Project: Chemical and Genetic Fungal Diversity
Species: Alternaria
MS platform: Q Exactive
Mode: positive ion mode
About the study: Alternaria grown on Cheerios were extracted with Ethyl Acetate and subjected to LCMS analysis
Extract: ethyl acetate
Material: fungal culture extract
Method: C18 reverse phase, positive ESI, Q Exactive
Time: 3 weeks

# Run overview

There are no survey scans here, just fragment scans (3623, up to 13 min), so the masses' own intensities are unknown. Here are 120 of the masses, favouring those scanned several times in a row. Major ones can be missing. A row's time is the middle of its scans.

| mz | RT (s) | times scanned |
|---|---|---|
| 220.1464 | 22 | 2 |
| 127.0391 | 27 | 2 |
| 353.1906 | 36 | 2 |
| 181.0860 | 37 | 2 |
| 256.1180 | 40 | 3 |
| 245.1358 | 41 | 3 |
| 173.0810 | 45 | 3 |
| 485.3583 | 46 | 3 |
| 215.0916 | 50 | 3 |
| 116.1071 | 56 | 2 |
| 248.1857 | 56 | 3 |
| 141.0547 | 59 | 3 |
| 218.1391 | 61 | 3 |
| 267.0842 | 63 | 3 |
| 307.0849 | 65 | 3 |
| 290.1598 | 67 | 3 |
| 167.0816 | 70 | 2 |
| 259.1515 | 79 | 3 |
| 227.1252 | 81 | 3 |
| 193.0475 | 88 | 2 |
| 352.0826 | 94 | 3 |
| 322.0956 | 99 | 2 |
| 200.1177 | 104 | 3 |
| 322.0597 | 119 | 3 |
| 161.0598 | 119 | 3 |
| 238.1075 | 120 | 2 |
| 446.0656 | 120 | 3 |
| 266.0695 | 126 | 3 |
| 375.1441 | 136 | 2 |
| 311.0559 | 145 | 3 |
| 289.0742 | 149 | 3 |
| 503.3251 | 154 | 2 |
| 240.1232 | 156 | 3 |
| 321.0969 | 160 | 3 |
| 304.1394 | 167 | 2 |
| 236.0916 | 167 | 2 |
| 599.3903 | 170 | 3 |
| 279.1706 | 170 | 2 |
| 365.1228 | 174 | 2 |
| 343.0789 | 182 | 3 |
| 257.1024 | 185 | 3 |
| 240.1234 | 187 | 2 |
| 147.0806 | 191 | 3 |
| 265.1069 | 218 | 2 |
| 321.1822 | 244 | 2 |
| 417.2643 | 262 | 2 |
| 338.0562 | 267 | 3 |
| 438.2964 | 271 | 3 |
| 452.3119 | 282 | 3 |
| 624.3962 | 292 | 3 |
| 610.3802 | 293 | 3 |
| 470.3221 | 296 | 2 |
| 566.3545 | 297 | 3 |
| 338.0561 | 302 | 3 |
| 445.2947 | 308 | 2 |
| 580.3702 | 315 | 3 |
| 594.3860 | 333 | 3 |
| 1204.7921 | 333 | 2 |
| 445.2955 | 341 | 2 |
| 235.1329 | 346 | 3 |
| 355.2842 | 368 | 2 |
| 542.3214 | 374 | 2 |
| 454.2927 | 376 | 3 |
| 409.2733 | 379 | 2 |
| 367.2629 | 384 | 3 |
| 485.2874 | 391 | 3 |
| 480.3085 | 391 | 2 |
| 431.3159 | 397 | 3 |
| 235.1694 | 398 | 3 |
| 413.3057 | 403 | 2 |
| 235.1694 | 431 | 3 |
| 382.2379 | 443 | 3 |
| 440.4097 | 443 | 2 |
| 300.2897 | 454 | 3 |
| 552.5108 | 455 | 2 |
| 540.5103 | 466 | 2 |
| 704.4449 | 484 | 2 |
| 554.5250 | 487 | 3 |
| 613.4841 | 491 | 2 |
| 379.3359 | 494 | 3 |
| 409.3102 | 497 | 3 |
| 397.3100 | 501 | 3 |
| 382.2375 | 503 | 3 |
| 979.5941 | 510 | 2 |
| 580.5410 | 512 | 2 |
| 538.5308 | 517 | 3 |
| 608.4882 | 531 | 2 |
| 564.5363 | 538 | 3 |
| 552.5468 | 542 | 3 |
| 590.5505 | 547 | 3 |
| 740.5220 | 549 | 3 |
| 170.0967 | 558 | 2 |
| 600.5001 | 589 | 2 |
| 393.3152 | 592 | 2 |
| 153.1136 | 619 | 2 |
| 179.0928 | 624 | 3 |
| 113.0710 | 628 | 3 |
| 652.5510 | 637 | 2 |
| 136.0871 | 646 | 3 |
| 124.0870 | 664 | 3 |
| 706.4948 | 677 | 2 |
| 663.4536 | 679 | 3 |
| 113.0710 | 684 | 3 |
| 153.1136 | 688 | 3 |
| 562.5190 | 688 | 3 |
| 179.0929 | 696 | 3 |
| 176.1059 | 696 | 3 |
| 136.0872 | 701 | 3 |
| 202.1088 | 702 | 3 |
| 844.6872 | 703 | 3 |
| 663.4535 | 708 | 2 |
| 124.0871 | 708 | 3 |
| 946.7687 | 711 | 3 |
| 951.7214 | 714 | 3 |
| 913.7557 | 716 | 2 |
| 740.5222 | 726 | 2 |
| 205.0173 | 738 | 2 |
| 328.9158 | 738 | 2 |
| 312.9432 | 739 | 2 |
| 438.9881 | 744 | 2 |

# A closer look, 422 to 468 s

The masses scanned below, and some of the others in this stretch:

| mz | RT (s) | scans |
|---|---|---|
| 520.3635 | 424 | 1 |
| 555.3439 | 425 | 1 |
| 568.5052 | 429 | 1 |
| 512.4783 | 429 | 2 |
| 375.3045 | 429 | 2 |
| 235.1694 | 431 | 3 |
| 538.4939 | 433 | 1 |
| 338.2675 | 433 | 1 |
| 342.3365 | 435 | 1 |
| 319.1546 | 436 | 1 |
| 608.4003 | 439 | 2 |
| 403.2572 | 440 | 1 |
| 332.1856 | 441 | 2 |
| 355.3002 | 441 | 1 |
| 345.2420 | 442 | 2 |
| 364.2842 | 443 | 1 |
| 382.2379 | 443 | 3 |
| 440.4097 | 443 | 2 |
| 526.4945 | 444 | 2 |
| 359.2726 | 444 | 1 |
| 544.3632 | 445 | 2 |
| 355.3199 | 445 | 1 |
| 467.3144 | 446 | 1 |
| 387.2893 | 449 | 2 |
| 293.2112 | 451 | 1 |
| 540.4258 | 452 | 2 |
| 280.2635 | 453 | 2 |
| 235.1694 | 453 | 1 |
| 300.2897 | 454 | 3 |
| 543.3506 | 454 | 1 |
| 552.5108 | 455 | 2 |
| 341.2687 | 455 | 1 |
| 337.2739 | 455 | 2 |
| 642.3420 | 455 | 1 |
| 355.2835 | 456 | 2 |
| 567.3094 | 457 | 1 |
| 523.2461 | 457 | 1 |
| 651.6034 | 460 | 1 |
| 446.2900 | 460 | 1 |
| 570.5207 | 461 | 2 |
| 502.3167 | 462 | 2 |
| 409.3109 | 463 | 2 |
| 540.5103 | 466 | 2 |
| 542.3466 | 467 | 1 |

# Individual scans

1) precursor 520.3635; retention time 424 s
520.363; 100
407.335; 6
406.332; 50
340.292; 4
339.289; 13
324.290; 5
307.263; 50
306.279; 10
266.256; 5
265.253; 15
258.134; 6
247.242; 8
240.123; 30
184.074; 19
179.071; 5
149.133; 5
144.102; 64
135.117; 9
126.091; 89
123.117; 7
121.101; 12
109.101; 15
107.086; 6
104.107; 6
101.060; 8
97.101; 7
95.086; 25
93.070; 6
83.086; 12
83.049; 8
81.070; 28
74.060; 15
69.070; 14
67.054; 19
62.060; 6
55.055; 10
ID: Ion formula C30H50NO6+; adduct and structure open. Confidence 0.95.
Fragment ions: 520.363 C30H50NO6+ (precursor); 406.332 C25H44NO3+; 339.289 C21H39O3+; 324.290 C20H38NO2+; 307.263 C20H35O2+; 306.279 C20H36NO+; 265.253 C18H33O+; 258.134 C12H20NO5+; 247.242 C18H31+; 240.123 C12H18NO4+; 179.071 C10H11O3+; 149.133 C11H17+; 144.102 C7H14NO2+; 135.117 C10H15+; 126.091 C7H12NO+; 123.117 C9H15+; 109.101 C8H13+; 107.086 C8H11+; 104.107 C5H14NO+; 101.060 C5H9O2+; 97.101 C7H13+; 95.086 C7H11+; 93.070 C7H9+; 83.086 C6H11+; 83.049 C5H7O+; 81.070 C6H9+; 74.060 C3H8NO+; 69.070 C5H9+; 67.054 C5H7+; 62.060 C2H8NO+; 55.055 C4H7+

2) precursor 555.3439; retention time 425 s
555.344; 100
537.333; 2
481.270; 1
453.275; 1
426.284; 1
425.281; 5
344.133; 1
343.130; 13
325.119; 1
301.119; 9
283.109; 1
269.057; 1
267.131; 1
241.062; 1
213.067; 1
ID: C27H52N2NaO6S+; most likely C27H52N2O6S as [M+Na]+. No structure assigned. Confidence 0.98. Likely class: Fatty Acyls.
Fragment ions: 555.344 C27H52N2NaO6S+ (precursor); 537.333 C27H50N2NaO5S+ (H2O lost); 481.270 C23H42N2NaO5S+ (C4H10O lost); 453.275 C22H42N2NaO4S+; 425.281 C21H42N2NaO3S+; 343.130 C13H24N2NaO5S+; 325.119 C13H22N2NaO4S+; 267.131 C11H20N2NaO4+
Candidates for C27H52N2O6S [M+Na]+, with the chance of each: CCCCCCCCCCCCCC(O)CC(=O)SCCNC(=O)CCNC(=O)C(O)C(C)(C)CO (in silico): 0.09; CC(C)CCCCCCCCCCC(O)CC(=O)SCCNC(=O)CCNC(=O)C(O)C(C)(C)CO (in silico): 0.03; not listed: 0.88

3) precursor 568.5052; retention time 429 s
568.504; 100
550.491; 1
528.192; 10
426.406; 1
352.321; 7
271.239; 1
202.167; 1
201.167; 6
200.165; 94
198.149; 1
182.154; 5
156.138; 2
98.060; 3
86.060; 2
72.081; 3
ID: Candidate ion formulas, none certain: C33H66N3O4+ 0.25.

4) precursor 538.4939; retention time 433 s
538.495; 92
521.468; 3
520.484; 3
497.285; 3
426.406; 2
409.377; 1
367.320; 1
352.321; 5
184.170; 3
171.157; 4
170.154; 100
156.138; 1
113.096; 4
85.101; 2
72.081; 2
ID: C32H64N3O3+; most likely C32H63N3O3 as [M+H]+. No structure assigned. Confidence 0.83.
Fragment ions: 538.495 C32H64N3O3+ (precursor); 352.321 C22H42NO2+; 170.154 C10H20NO+

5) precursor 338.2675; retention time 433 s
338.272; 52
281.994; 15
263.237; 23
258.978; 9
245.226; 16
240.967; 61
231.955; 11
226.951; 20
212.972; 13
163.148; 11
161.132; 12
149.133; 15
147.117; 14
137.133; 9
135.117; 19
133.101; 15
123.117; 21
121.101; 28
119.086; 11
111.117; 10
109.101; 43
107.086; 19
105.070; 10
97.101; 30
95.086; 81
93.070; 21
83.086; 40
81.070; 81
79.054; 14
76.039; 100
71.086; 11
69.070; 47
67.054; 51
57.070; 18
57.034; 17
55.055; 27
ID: Level 3: C20H35NO3 | [M+H]+ | FA 18:2 amide of glycine or isomer.
Fragment ions: 338.272 C20H36NO3+ (precursor); 163.148 C12H19+; 161.132 C12H17+; 149.133 C11H17+; 147.117 C11H15+; 137.133 C10H17+; 135.117 C10H15+; 133.101 C10H13+; 123.117 C9H15+; 119.086 C9H11+; 109.101 C8H13+; 107.086 C8H11+; 105.070 C8H9+; 97.101 C7H13+; 95.086 C7H11+; 93.070 C7H9+; 83.086 C6H11+; 81.070 C6H9+; 79.054 C6H7+; 76.039 C2H6NO2+; 71.086 C5H11+; 69.070 C5H9+; 67.054 C5H7+; 57.070 C4H9+; 57.034 C3H5O+; 55.055 C4H7+

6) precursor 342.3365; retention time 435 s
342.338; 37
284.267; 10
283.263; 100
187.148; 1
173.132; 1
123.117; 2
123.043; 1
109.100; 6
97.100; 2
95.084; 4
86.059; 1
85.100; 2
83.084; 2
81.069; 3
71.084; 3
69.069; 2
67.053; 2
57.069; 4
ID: Losses from the precursor: C3H9N to 283.263. Candidate ion formulas, none certain: C21H44NO2+ 0.28.

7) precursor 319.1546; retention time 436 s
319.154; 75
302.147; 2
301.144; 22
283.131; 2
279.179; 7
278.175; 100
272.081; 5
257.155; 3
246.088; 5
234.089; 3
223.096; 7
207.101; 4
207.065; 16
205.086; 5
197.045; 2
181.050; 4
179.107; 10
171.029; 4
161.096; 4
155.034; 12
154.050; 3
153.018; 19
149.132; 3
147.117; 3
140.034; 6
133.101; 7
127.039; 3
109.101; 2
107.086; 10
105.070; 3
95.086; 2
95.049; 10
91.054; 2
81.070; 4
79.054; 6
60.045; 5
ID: C18H23O5+; most likely C18H22O5 as [M+H]+. No structure assigned.

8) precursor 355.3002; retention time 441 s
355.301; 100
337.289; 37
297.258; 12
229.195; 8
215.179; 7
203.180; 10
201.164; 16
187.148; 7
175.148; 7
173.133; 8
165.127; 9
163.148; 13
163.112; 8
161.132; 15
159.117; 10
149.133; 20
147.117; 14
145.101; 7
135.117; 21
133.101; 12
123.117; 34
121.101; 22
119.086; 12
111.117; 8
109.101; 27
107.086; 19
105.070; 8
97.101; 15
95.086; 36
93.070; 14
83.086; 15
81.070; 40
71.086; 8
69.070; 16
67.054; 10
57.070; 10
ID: Ion formula C25H39O+; adduct and structure open. Confidence 1.00.
Fragment ions: 355.301 C25H39O+ (precursor); 337.289 C25H37+ (H2O lost); 297.258 C22H33+ (C3H6O lost); 229.195 C17H25+; 215.179 C16H23+; 203.180 C15H23+; 201.164 C15H21+; 187.148 C14H19+; 175.148 C13H19+; 173.133 C13H17+; 165.127 C11H17O+; 163.148 C12H19+; 163.112 C11H15O+; 161.132 C12H17+; 159.117 C12H15+; 149.133 C11H17+; 147.117 C11H15+; 145.101 C11H13+; 135.117 C10H15+; 133.101 C10H13+; 123.117 C9H15+; 119.086 C9H11+; 111.117 C8H15+; 109.101 C8H13+; 107.086 C8H11+; 105.070 C8H9+; 97.101 C7H13+; 95.086 C7H11+; 93.070 C7H9+; 83.086 C6H11+; 81.070 C6H9+; 71.086 C5H11+; 69.070 C5H9+; 67.054 C5H7+; 57.070 C4H9+

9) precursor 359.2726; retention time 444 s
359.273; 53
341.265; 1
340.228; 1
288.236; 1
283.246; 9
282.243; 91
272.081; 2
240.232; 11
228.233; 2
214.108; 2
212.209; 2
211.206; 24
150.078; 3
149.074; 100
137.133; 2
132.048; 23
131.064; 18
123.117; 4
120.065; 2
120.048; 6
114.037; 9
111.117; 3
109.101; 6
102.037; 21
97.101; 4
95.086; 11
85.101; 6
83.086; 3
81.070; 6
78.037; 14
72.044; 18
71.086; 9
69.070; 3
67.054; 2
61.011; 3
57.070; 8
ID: Ion formula C19H39N2O2S+; adduct and structure open. Confidence 0.93.
Fragment ions: 359.273 C19H39N2O2S+ (precursor); 282.243 C17H32NO2+ (C2H7NS lost); 240.232 C15H30NO+; 211.206 C14H27O+; 149.074 C5H13N2OS+; 132.048 C5H10NOS+; 131.064 C5H11N2S+; 120.048 C4H10NOS+; 114.037 C5H8NS+; 109.101 C8H13+; 102.037 C4H8NS+; 95.086 C7H11+; 85.101 C6H13+; 81.070 C6H9+; 78.037 C2H8NS+; 72.044 C3H6NO+; 71.086 C5H11+; 57.070 C4H9+

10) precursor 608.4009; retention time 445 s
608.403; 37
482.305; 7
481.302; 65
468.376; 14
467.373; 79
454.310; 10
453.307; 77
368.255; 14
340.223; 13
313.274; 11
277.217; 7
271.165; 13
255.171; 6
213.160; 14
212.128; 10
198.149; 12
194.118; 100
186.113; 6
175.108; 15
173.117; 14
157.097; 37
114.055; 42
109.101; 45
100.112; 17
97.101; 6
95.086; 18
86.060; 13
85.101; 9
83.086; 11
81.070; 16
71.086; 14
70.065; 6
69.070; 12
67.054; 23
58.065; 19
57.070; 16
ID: C31H54N5O7+; most likely C31H53N5O7 as [M+H]+. No structure assigned. Confidence 0.87. Likely class: Peptidomimetics. This scan alone may not settle the call.
Fragment ions: 608.403 C31H54N5O7+ (precursor); 481.302 C24H41N4O6+; 453.307 C23H41N4O5+; 368.255 C19H34N3O4+; 340.223 C17H30N3O4+; 313.274 C19H37O3+; 277.217 C18H29O2+; 271.165 C13H23N2O4+; 255.171 C13H23N2O3+; 213.160 C11H21N2O2+; 212.128 C11H18NO3+; 198.149 C11H20NO2+; 194.118 C11H16NO2+; 186.113 C9H16NO3+; 175.108 C7H15N2O3+; 173.117 C9H17O3+; 157.097 C7H13N2O2+; 114.055 C5H8NO2+; 109.101 C8H13+; 100.112 C6H14N+; 97.101 C7H13+; 95.086 C7H11+; 86.060 C4H8NO+; 85.101 C6H13+; 83.086 C6H11+; 81.070 C6H9+; 71.086 C5H11+; 70.065 C4H8N+; 69.070 C5H9+; 67.054 C5H7+; 58.065 C3H8N+; 57.070 C4H9+
Candidates for C31H53N5O7 [M+H]+, with the chance of each: CCC(C)C1NC(=O)C2CCCN2C(=O)C(C(C)CC)OC(=O)CCNC(=O)C(C)N(C)C(=O)C(C(C)CC)N(C)C1=O: 0.08; CCC(C)C1N=C(O)C2CCCN2C(=O)C(CC(C)C)OC(=O)CCN=C(O)C(C)N(C)C(=O)C(C(C)CC)N(C)C1=O: 0.05; not listed: 0.87

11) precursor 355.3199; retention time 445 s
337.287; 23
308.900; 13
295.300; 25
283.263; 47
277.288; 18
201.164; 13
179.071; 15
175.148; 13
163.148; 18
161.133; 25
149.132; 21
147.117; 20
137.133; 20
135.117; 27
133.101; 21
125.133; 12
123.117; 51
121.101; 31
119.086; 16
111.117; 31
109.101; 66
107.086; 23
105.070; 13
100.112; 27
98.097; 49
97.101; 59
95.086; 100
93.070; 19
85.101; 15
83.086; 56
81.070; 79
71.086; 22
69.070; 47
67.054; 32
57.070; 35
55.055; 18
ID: C22H43O3+; most likely C22H42O3 as [M+H]+. No structure assigned. Confidence 0.85.
Fragment ions: 295.300 C20H39O+ (C2H4O2 lost); 283.263 C18H35O2+ (C4H8O lost); 277.288 C20H37+ (C2H6O3 lost); 175.148 C13H19+; 163.148 C12H19+; 161.133 C12H17+; 149.132 C11H17+; 147.117 C11H15+; 137.133 C10H17+; 135.117 C10H15+; 133.101 C10H13+; 125.133 C9H17+; 123.117 C9H15+; 119.086 C9H11+; 111.117 C8H15+; 109.101 C8H13+; 107.086 C8H11+; 105.070 C8H9+; 97.101 C7H13+; 95.086 C7H11+; 93.070 C7H9+; 85.101 C6H13+; 83.086 C6H11+; 81.070 C6H9+; 71.086 C5H11+; 69.070 C5H9+; 67.054 C5H7+; 57.070 C4H9+; 55.055 C4H7+

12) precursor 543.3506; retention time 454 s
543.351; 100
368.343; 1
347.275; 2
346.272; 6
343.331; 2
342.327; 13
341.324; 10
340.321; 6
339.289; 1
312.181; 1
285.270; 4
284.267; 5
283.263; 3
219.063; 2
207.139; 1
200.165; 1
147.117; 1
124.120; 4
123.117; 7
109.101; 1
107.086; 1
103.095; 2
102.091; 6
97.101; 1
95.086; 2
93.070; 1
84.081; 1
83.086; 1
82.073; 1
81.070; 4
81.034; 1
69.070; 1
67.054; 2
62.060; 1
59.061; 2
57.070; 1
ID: Small ions: 147.117 C11H15+, 123.117 C9H15+, 109.101 C8H13+, 102.091 C5H12NO+, 97.101 C7H13+, 95.086 C7H11+, 93.070 C7H9+, 84.081 C5H10N+, 83.086 C6H11+, 81.070 C6H9+, 69.070 C5H9+, 67.054 C5H7+, 62.060 C2H8NO+, 59.061 C2H7N2+, 57.070 C4H9+.

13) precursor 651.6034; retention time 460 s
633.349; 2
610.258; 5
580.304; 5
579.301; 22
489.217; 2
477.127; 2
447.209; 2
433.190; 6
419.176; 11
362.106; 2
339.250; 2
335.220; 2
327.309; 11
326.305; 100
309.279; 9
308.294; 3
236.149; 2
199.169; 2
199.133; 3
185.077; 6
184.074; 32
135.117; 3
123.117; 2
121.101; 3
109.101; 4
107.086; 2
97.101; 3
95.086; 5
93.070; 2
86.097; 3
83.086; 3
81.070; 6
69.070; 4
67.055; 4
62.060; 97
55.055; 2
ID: Possibly a dimer of the ion at 326.305. Small ions: 95.086 C7H11+, 81.070 C6H9+, 62.060 C2H8NO+.

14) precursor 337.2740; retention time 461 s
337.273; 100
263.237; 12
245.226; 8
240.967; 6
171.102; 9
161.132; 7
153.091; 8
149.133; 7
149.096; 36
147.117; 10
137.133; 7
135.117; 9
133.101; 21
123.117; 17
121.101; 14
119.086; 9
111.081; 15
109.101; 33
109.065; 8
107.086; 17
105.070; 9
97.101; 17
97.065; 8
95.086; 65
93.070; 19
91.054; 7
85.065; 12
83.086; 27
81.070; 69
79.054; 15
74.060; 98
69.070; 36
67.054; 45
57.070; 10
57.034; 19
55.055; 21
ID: Ion formula C21H37O3+; adduct and structure open. Confidence 1.00.
Fragment ions: 337.273 C21H37O3+ (precursor); 263.237 C18H31O+ (C3H6O2 lost); 245.226 C18H29+ (C3H8O3 lost); 171.102 C9H15O3+; 161.132 C12H17+; 153.091 C9H13O2+; 149.133 C11H17+; 149.096 C10H13O+; 147.117 C11H15+; 137.133 C10H17+; 135.117 C10H15+; 133.101 C10H13+; 123.117 C9H15+; 119.086 C9H11+; 111.081 C7H11O+; 109.101 C8H13+; 109.065 C7H9O+; 107.086 C8H11+; 105.070 C8H9+; 97.101 C7H13+; 97.065 C6H9O+; 95.086 C7H11+; 93.070 C7H9+; 91.054 C7H7+; 85.065 C5H9O+; 83.086 C6H11+; 81.070 C6H9+; 79.054 C6H7+; 69.070 C5H9+; 67.054 C5H7+; 57.070 C4H9+; 57.034 C3H5O+; 55.055 C4H7+

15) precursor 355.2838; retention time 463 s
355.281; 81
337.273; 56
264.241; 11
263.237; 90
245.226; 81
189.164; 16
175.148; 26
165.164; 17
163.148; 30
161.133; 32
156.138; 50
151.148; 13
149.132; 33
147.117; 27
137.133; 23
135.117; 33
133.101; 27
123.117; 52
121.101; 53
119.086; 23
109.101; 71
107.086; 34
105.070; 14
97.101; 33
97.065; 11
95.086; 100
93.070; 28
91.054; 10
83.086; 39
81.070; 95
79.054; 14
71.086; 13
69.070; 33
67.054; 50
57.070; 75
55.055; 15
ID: Losses from the precursor: H2O to 337.273. Small ions: 165.164 C12H21+, 163.148 C12H19+, 151.148 C11H19+, 149.132 C11H17+, 147.117 C11H15+, 137.133 C10H17+, 135.117 C10H15+, 133.101 C10H13+, 123.117 C9H15+, 119.086 C9H11+, 109.101 C8H13+, 107.086 C8H11+, 105.070 C8H9+, 97.101 C7H13+, 97.065 C6H9O+, 95.086 C7H11+, 93.070 C7H9+, 91.054 C7H7+, 83.086 C6H11+, 81.070 C6H9+, 79.054 C6H7+, 71.086 C5H11+, 69.070 C5H9+, 67.054 C5H7+, 57.070 C4H9+, 55.055 C4H7+.

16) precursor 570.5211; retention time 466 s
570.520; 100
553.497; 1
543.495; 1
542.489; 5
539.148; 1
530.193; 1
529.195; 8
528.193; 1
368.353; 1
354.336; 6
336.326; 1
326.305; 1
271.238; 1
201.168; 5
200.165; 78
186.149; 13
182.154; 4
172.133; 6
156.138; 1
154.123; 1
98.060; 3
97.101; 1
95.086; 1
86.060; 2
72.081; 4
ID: Candidate ion formulas, none certain: C33H68N3O4+ 0.71. Assuming C33H68N3O4+: assigned product ions: 542.489 C31H64N3O4+, 354.336 C22H44NO2+, 200.165 C11H22NO2+, 186.149 C10H20NO2+, 182.154 C11H20NO+, 172.133 C9H18NO2+, 72.081 C4H10N+.

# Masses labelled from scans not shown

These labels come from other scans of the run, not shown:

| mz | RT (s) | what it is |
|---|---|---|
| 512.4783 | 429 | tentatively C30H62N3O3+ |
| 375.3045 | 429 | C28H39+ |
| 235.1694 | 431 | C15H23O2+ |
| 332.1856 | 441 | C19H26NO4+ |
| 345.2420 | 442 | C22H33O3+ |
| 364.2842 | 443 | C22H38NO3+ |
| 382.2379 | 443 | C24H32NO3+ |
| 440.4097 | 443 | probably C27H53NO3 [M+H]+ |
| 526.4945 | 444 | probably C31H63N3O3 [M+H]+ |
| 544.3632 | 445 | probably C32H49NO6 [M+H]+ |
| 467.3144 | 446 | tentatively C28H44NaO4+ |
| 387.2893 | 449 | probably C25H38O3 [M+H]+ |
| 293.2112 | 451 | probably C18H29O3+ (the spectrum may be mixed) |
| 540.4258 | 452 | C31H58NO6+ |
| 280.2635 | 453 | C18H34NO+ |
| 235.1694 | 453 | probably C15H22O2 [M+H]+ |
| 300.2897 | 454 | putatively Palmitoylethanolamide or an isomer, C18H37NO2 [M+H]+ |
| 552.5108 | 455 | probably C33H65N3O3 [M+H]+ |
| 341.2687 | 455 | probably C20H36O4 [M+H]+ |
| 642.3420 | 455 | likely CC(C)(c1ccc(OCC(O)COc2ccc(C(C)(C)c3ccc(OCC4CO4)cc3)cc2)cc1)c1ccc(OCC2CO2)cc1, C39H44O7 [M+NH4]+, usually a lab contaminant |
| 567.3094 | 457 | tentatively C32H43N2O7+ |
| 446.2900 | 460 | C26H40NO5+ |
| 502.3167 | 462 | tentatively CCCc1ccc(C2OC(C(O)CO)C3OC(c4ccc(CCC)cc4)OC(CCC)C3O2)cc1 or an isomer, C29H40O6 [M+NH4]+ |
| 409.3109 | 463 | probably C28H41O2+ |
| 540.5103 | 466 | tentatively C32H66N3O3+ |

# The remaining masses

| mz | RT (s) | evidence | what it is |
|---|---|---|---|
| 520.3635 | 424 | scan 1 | C30H50NO6+ |
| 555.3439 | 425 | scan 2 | probably C27H52N2O6S [M+Na]+ |
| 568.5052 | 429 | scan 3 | not assigned |
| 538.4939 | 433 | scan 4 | probably C32H63N3O3 [M+H]+ |
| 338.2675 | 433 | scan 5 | tentatively FA 18:2 amide of glycine or an isomer, C20H35NO3 [M+H]+ |
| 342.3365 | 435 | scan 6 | not assigned |
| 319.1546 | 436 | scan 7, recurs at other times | probably C18H22O5 [M+H]+ (perhaps background, or a peak's tail) |
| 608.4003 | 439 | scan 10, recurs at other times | probably C31H53N5O7 [M+H]+ (perhaps background, or a peak's tail) |
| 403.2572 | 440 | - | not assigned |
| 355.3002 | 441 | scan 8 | C25H39O+ |
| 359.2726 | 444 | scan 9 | C19H39N2O2S+ |
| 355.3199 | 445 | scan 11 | probably C22H42O3 [M+H]+ |
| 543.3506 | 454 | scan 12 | not assigned |
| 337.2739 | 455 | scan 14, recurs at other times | C21H37O3+ (perhaps background, or a peak's tail) |
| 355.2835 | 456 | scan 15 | not assigned |
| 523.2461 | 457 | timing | probably [M+K]+ of the molecule that gives 502.3167 (C29H40O6) |
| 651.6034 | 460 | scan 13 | not assigned |
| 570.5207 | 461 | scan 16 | not assigned |
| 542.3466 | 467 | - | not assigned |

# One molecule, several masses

- At 462 s, 2 masses probably come from one molecule, tentatively CCCc1ccc(C2OC(C(O)CO)C3OC(c4ccc(CCC)cc4)OC(CCC)C3O2)cc1 or an isomer (C29H40O6): 502.3167 [M+NH4]+ and 523.2461 [M+K]+.